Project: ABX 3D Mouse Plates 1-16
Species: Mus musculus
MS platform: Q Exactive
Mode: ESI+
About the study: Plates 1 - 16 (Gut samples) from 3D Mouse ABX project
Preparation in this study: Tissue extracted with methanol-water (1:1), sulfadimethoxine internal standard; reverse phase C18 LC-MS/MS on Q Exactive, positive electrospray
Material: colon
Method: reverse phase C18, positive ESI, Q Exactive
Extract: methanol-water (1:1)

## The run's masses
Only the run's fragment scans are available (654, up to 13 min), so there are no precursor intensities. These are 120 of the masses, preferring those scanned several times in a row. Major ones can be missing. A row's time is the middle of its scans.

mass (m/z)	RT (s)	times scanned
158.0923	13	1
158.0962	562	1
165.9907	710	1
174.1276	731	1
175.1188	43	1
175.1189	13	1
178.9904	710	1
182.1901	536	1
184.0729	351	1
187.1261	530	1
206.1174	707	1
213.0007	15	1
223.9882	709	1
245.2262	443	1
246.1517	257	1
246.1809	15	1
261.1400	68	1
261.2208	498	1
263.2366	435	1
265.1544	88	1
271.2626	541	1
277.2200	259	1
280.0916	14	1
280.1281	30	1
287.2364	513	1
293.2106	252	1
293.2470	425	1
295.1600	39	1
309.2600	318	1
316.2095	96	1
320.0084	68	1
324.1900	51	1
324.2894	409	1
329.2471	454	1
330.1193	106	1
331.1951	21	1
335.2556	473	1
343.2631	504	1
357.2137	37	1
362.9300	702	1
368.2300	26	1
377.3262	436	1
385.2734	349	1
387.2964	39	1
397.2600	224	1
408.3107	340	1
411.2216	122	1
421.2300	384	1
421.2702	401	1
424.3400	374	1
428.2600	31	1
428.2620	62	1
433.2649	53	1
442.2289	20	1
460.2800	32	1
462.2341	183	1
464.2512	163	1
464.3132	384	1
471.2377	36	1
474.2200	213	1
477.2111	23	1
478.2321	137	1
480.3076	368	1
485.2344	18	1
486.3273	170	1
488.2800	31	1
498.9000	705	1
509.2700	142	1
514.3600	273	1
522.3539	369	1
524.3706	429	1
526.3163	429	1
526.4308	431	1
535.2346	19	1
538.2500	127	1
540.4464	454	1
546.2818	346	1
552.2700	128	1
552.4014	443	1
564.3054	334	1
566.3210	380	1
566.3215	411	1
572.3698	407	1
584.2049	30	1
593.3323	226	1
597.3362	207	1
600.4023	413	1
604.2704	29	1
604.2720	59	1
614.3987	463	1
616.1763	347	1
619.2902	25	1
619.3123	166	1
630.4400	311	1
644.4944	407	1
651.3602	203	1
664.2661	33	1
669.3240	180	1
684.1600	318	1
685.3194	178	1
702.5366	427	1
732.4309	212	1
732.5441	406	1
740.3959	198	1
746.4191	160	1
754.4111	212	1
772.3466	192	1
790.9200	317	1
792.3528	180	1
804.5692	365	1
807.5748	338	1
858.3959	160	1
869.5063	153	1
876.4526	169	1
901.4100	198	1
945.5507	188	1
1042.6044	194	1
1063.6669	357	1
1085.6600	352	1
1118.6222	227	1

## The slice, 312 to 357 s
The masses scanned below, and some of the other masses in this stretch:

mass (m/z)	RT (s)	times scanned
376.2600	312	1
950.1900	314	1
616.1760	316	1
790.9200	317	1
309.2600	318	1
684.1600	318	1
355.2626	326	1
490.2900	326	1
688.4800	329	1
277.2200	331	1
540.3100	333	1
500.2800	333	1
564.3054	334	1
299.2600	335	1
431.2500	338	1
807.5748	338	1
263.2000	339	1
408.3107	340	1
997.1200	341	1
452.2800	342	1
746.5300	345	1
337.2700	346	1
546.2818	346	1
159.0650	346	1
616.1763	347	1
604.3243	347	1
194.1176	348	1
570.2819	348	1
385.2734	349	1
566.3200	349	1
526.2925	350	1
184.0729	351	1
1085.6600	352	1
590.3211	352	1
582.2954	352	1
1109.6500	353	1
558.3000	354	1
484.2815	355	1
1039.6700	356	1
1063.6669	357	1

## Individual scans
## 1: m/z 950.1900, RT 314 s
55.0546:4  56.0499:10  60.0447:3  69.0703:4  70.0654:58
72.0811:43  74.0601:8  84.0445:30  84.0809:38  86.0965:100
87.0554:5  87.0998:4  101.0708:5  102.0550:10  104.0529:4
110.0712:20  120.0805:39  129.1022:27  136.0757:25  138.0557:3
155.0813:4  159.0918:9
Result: Fragments with one fitting formula: 159.0918 C10H11N2+, 136.0757 C8H10NO+, 129.1022 C6H13N2O+, 120.0805 C8H10N+, 110.0712 C5H8N3+, 102.0550 C4H8NO2+, 86.0965 C5H12N+, 84.0809 C5H10N+, 84.0445 C4H6NO+, 74.0601 C3H8NO+, 72.0811 C4H10N+, 70.0654 C4H8N+, 56.0499 C3H6N+.

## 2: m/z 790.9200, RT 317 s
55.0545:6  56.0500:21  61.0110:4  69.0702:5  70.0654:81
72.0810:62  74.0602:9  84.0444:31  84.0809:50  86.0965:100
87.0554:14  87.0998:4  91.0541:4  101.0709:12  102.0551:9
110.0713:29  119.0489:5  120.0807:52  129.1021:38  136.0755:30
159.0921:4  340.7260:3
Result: Fragments with one fitting formula: 136.0755 C8H10NO+, 129.1021 C6H13N2O+, 120.0807 C8H10N+, 110.0713 C5H8N3+, 102.0551 C4H8NO2+, 101.0709 C4H9N2O+, 87.0554 C3H7N2O+, 86.0965 C5H12N+, 84.0809 C5H10N+, 84.0444 C4H6NO+, 74.0602 C3H8NO+, 72.0810 C4H10N+, 70.0654 C4H8N+, 69.0702 C5H9+, 56.0500 C3H6N+, 55.0545 C4H7+.

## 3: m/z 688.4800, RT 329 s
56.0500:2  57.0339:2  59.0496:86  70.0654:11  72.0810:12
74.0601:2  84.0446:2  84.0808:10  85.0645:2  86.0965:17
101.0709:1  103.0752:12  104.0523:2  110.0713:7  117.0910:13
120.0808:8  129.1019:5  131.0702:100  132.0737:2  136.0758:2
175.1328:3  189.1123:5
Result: Best ion formula, uncertain: C33H70NO13+. A better scan would help confirm this. Confidence 0.61.
Peak formulas, by exact mass: 59.0496: C3H7O+ | 103.0752: C5H11O2+ | 117.0910: C6H13O2+ | 131.0702: C6H11O3+ | 189.1123: C9H17O4+

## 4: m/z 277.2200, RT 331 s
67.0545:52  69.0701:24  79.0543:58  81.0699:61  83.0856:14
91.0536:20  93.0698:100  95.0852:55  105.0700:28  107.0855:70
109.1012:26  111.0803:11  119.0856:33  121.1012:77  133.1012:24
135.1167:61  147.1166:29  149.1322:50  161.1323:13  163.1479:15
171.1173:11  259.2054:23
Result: Formula candidates: C15H33O2S+, score 0.09. Fragments with one fitting formula: 69.0701 C5H9+, 67.0545 C5H7+.

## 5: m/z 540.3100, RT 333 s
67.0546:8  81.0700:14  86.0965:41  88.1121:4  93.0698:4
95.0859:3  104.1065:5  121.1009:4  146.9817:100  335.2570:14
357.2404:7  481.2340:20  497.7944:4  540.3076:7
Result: Fragments with one fitting formula: 86.0965 C5H12N+, 81.0700 C6H9+, 67.0546 C5H7+.

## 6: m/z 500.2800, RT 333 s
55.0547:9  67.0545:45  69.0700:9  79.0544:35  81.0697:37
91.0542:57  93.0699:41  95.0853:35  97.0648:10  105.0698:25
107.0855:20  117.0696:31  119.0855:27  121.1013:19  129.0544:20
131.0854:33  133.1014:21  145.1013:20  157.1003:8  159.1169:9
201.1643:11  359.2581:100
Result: Formula candidates: C32H38NO4+, score 0.34. Fragments with one fitting formula: 159.1169 C12H15+, 145.1013 C11H13+, 133.1014 C10H13+, 131.0854 C10H11+, 129.0544 C6H9O3+, 121.1013 C9H13+, 119.0855 C9H11+, 117.0696 C9H9+, 107.0855 C8H11+, 105.0698 C8H9+, 97.0648 C6H9O+, 95.0853 C7H11+, 93.0699 C7H9+, 91.0542 C7H7+, 81.0697 C6H9+, 79.0544 C6H7+, 69.0700 C5H9+, 67.0545 C5H7+, 55.0547 C4H7+.

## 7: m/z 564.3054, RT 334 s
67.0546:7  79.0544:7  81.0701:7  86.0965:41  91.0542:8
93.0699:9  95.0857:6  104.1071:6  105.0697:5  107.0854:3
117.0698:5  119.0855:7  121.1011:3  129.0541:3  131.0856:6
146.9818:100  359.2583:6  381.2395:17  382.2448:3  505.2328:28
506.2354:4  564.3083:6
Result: Likely the lipid LPC 20:5 (C28H48NO7P, [M+Na]+). Confidence 0.81.
Peak formulas, by exact mass: 67.0546: C5H7+ | 79.0544: C6H7+ | 81.0701: C6H9+ | 86.0965: C5H12N+ | 91.0542: C7H7+ | 93.0699: C7H9+ | 95.0857: C7H11+ | 104.1071: C5H14NO+ | 105.0697: C8H9+ | 117.0698: C9H9+ | 119.0855: C9H11+ | 131.0856: C10H11+ | 146.9818: C2H5NaO4P+ | 359.2583: C23H35O3+ | 505.2328: C25H39NaO7P+ (C3H9N lost) | 564.3083: C28H48NNaO7P+ precursor

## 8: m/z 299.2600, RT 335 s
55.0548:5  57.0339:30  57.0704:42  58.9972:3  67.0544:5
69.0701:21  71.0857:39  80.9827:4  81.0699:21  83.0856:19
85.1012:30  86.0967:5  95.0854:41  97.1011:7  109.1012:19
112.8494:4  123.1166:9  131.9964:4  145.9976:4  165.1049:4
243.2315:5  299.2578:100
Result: Fragments with one fitting formula: 109.1012 C8H13+, 97.1011 C7H13+, 95.0854 C7H11+, 86.0967 C5H12N+, 85.1012 C6H13+, 83.0856 C6H11+, 81.0699 C6H9+, 71.0857 C5H11+, 69.0701 C5H9+, 67.0544 C5H7+, 57.0704 C4H9+, 57.0339 C3H5O+, 55.0548 C4H7+.

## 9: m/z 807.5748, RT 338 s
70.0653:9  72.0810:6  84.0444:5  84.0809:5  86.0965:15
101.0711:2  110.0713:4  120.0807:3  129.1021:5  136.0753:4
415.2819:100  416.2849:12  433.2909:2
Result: Fragments with one fitting formula: 86.0965 C5H12N+, 72.0810 C4H10N+, 70.0653 C4H8N+.

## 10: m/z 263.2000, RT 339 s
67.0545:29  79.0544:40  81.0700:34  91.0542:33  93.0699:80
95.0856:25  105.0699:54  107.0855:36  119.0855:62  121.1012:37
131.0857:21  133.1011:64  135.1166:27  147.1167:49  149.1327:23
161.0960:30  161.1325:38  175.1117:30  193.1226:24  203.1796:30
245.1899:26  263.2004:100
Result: Tentatively the lipid FA 17:3;O (C17H28O3, [M+H-H2O]+). Confidence 0.69.
Peak formulas, by exact mass: 67.0545: C5H7+ | 79.0544: C6H7+ | 81.0700: C6H9+ | 91.0542: C7H7+ | 93.0699: C7H9+ | 95.0856: C7H11+ | 105.0699: C8H9+ | 107.0855: C8H11+ | 119.0855: C9H11+ | 121.1012: C9H13+ | 131.0857: C10H11+ | 133.1011: C10H13+ | 135.1166: C10H15+ | 147.1167: C11H15+ | 149.1327: C11H17+ | 161.0960: C11H13O+ | 161.1325: C12H17+ | 175.1117: C12H15O+ (C5H12O lost) | 193.1226: C12H17O2+ (C5H10 lost) | 203.1796: C15H23+ (C2H4O2 lost) | 245.1899: C17H25O+ (H2O lost) | 263.2004: C17H27O2+ precursor

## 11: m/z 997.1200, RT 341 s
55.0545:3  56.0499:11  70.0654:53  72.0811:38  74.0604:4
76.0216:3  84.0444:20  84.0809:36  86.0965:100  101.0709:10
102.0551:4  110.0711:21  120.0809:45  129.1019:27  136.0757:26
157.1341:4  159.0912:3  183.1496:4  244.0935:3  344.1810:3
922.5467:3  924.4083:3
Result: Fragments with one fitting formula: 136.0757 C8H10NO+, 129.1019 C6H13N2O+, 120.0809 C8H10N+, 110.0711 C5H8N3+, 101.0709 C4H9N2O+, 86.0965 C5H12N+, 84.0809 C5H10N+, 84.0444 C4H6NO+, 72.0811 C4H10N+, 70.0654 C4H8N+, 56.0499 C3H6N+.

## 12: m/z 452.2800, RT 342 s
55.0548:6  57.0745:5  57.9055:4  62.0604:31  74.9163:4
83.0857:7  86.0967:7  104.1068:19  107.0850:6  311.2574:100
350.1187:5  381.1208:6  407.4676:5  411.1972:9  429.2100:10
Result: Formula candidates: C28H38NO4+, score 0.36. Fragments with one fitting formula: 107.0850 C8H11+, 104.1068 C5H14NO+, 86.0967 C5H12N+, 83.0857 C6H11+, 62.0604 C2H8NO+, 55.0548 C4H7+.

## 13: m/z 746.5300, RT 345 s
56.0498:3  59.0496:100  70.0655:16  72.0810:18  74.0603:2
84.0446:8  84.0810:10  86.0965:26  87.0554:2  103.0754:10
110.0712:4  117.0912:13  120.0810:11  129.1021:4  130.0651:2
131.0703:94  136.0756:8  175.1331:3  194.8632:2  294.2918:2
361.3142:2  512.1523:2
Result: Fragments with one fitting formula: 136.0756 C8H10NO+, 131.0703 C6H11O3+, 120.0810 C8H10N+, 117.0912 C6H13O2+, 103.0754 C5H11O2+, 86.0965 C5H12N+, 84.0810 C5H10N+, 84.0446 C4H6NO+, 72.0810 C4H10N+, 70.0655 C4H8N+, 59.0496 C3H7O+.

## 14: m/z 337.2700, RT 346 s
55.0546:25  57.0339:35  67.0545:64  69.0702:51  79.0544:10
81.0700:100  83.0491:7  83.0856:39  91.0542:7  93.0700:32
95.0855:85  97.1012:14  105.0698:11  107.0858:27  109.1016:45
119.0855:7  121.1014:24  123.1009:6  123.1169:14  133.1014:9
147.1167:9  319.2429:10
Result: Fragments with one fitting formula: 133.1014 C10H13+, 123.1169 C9H15+, 121.1014 C9H13+, 119.0855 C9H11+, 109.1016 C8H13+, 107.0858 C8H11+, 105.0698 C8H9+, 97.1012 C7H13+, 95.0855 C7H11+, 93.0700 C7H9+, 91.0542 C7H7+, 83.0856 C6H11+, 83.0491 C5H7O+, 81.0700 C6H9+, 79.0544 C6H7+, 69.0702 C5H9+, 67.0545 C5H7+, 57.0339 C3H5O+, 55.0546 C4H7+.

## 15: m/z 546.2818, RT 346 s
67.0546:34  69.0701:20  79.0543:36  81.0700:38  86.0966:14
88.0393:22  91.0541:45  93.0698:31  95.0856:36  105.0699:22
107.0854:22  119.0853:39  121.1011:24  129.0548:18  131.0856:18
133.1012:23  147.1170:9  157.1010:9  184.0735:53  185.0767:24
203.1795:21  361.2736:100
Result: Tentatively the lipid LPS 20:4 (C26H44NO9P, [M+H]+). Confidence 0.52.
Peak formulas, by exact mass: 67.0546: C5H7+ | 69.0701: C5H9+ | 79.0543: C6H7+ | 81.0700: C6H9+ | 86.0966: C5H12N+ | 88.0393: C3H6NO2+ | 91.0541: C7H7+ | 93.0698: C7H9+ | 95.0856: C7H11+ | 105.0699: C8H9+ | 107.0854: C8H11+ | 119.0853: C9H11+ | 121.1011: C9H13+ | 129.0548: C6H9O3+ | 131.0856: C10H11+ | 133.1012: C10H13+ | 147.1170: C11H15+ | 157.1010: C12H13+ | 184.0735: C5H15NO4P+ | 203.1795: C15H23+ | 361.2736: C23H37O3+

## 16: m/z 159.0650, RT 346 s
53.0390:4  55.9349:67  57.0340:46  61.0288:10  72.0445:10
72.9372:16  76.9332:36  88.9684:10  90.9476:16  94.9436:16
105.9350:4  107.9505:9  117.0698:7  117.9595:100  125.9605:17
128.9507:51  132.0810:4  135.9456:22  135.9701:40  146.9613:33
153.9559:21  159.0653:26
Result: Ion C7H11O4+, likely [M+H]+ of C7H10O4; structure open. Some main peaks are unassigned, so the spectrum may be mixed.

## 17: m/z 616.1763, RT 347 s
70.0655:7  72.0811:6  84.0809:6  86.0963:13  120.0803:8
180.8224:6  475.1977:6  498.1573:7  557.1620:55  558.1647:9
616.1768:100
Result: Fragments with one fitting formula: 120.0803 C8H10N+, 86.0963 C5H12N+, 84.0809 C5H10N+, 72.0811 C4H10N+, 70.0655 C4H8N+.

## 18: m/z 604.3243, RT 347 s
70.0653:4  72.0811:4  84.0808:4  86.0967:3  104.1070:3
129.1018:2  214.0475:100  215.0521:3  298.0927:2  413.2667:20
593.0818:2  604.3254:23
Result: Ion C34H47NNaO7+, likely [M+Na]+ of C34H47NO7; structure open. Confidence 0.83.
Peak formulas, by exact mass: 72.0811: C4H10N+ | 214.0475: C10H9NNaO3+ | 413.2667: C24H38NaO4+ | 604.3254: C34H47NNaO7+ precursor
Possible structures for C34H47NO7 [M+Na]+ (probability): CC(CCC(=O)O)C1CCC2C3C(O)CC4CC(OC(=O)CC5C(=O)Nc6ccccc65)CCC4(C)C3CC(O)C12C (in silico): 17% | something else: 83%

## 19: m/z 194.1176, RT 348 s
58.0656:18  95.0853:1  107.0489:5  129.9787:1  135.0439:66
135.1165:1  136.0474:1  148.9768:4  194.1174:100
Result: [M]+ of C11H16NO2; best candidate, uncertain: (4-carboxyphenyl)methyl-trimethylazanium, C[N+](C)(C)Cc1ccc(C(=O)O)cc1. Confidence 0.58.
Peak formulas, by exact mass: 58.0656: C3H8N+ | 107.0489: C7H7O+ (C4H9NO lost) | 135.0439: C8H7O2+ (C3H9N lost) | 194.1174: C11H16NO2+ precursor
Possible structures for C11H16NO2 [M]+ (probability): (4-carboxyphenyl)methyl-trimethylazanium, C[N+](C)(C)Cc1ccc(C(=O)O)cc1: 58% | (3-carboxyphenyl)methyl-trimethylazanium, C[N+](C)(C)Cc1cccc(C(=O)O)c1: 6% | something else: 36%

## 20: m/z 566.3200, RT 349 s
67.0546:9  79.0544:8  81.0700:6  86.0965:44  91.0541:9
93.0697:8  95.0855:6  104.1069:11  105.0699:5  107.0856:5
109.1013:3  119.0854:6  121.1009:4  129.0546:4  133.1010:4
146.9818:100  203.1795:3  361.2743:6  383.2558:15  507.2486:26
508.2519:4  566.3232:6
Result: Ion C28H50NNaO7P+, likely [M+Na]+ of C28H50NO7P; structure open. Confidence 0.98. Class: Glycerophospholipids.
Peak formulas, by exact mass: 67.0546: C5H7+ | 79.0544: C6H7+ | 81.0700: C6H9+ | 86.0965: C5H12N+ | 91.0541: C7H7+ | 93.0697: C7H9+ | 95.0855: C7H11+ | 104.1069: C5H14NO+ | 105.0699: C8H9+ | 107.0856: C8H11+ | 119.0854: C9H11+ | 121.1009: C9H13+ | 133.1010: C10H13+ | 146.9818: C2H5NaO4P+ | 361.2743: C23H37O3+ | 507.2486: C25H41NaO7P+ (C3H9N lost) | 566.3232: C28H50NNaO7P+ precursor

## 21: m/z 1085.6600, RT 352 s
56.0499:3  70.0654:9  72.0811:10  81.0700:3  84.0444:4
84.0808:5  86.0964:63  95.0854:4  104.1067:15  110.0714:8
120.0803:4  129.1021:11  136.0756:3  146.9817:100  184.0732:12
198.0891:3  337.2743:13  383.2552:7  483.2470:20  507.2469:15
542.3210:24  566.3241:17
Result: Fragments with one fitting formula: 129.1021 C6H13N2O+, 110.0714 C5H8N3+, 104.1067 C5H14NO+, 86.0964 C5H12N+, 72.0811 C4H10N+, 70.0654 C4H8N+.

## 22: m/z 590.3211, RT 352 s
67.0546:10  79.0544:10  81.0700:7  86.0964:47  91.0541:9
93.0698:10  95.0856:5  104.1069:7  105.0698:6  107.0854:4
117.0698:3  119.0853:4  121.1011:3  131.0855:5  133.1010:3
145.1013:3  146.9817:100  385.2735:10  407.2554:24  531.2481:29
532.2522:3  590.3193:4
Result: Tentatively the lipid LPC 22:6 (C30H50NO7P, [M+Na]+). Confidence 0.60.
Peak formulas, by exact mass: 67.0546: C5H7+ | 79.0544: C6H7+ | 81.0700: C6H9+ | 86.0964: C5H12N+ | 91.0541: C7H7+ | 93.0698: C7H9+ | 95.0856: C7H11+ | 104.1069: C5H14NO+ | 105.0698: C8H9+ | 107.0854: C8H11+ | 131.0855: C10H11+ | 146.9817: C2H5NaO4P+ | 385.2735: C25H37O3+ | 531.2481: C27H41NaO7P+ (C3H9N lost) | 590.3193: C30H50NNaO7P+ precursor

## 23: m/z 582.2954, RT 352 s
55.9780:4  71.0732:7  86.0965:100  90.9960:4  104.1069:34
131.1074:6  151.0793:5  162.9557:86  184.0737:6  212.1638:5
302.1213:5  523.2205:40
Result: Comes out with scan 20, and together they fit one molecule, C28H50NO7P, as [M+Na]+ there and [M+K]+ here. So this ion is probably C28H50KNO7P+.
Peak formulas, by exact mass: 86.0965: C5H12N+ | 104.1069: C5H14NO+ | 131.1074: C7H15O2+ | 162.9557: C2H5KO4P+ | 212.1638: C12H22NO2+ | 523.2205: C25H41KO7P+ (C3H9N lost)

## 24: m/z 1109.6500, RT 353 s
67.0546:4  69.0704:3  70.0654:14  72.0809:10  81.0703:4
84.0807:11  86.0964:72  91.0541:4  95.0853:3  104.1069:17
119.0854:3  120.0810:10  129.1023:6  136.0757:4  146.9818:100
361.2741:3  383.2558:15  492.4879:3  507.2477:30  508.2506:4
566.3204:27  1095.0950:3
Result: Comes out with scan 20, and together they fit one molecule, C28H50NO7P, as [M+Na]+ there and [2M+Na]+ here. The ion is then C56H100N2NaO14P2+.
Peak formulas, by exact mass: 67.0546: C5H7+ | 70.0654: C4H8N+ | 72.0809: C4H10N+ | 84.0807: C5H10N+ | 86.0964: C5H12N+ | 91.0541: C7H7+ | 104.1069: C5H14NO+ | 120.0810: C8H10N+ | 129.1023: C6H13N2O+ | 146.9818: C2H5NaO4P+

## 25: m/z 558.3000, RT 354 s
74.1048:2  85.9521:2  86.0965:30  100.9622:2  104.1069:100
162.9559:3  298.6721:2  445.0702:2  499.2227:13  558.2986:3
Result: Formula candidates: C38H40NO3+, score 0.32. Fragments with one fitting formula: 104.1069 C5H14NO+, 86.0965 C5H12N+.

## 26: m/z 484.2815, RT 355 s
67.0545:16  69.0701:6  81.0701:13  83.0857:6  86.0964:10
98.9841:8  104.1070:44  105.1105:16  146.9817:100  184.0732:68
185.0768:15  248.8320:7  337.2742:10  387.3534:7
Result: Fragments with one fitting formula: 104.1070 C5H14NO+, 86.0964 C5H12N+, 83.0857 C6H11+, 81.0701 C6H9+, 69.0701 C5H9+, 67.0545 C5H7+.

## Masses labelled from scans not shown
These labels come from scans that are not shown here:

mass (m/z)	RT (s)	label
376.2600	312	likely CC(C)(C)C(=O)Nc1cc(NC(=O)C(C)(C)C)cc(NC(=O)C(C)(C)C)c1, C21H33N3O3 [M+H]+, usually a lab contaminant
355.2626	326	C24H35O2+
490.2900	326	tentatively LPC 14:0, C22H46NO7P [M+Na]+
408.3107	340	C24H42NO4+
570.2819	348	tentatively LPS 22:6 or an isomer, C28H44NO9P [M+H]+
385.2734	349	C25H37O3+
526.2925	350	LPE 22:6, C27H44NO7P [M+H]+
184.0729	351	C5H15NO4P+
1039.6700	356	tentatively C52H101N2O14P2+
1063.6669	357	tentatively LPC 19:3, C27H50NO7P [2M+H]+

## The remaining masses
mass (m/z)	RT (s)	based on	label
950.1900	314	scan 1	unassigned
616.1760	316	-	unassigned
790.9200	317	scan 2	unassigned
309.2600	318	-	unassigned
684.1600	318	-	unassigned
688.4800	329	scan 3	tentatively C33H70NO13+
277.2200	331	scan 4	unassigned
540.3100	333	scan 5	unassigned
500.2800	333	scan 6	unassigned
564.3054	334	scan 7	likely LPC 20:5, C28H48NO7P [M+Na]+
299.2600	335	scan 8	unassigned
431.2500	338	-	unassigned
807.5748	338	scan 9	unassigned
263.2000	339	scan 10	tentatively FA 17:3;O, C17H28O3 [M+H-H2O]+
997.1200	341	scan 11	unassigned
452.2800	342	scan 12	unassigned
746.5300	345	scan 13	unassigned
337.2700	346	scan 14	unassigned
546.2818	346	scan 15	tentatively LPS 20:4, C26H44NO9P [M+H]+
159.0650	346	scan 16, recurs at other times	probably C7H10O4 [M+H]+ (the spectrum may be mixed) (perhaps background, or a peak's tail)
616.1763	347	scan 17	unassigned
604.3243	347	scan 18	probably C34H47NO7 [M+Na]+
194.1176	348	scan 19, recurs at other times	tentatively (4-carboxyphenyl)methyl-trimethylazanium, C11H16NO2 [M]+, usually a lab contaminant (perhaps background, or a peak's tail)
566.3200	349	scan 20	probably C28H50NO7P [M+Na]+
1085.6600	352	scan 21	unassigned
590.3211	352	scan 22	tentatively LPC 22:6, C30H50NO7P [M+Na]+
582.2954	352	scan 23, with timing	probably [M+K]+ of the molecule that gives 566.3200 (C28H50NO7P)
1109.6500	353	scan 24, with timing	probably [2M+Na]+ of the molecule that gives 566.3200 (C28H50NO7P)
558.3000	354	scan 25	unassigned
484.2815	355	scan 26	unassigned

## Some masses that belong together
- At 349 s, 3 masses probably come from one molecule, C28H50NO7P: 566.3200 [M+Na]+, 582.2954 [M+K]+ and 1109.6500 [2M+Na]+.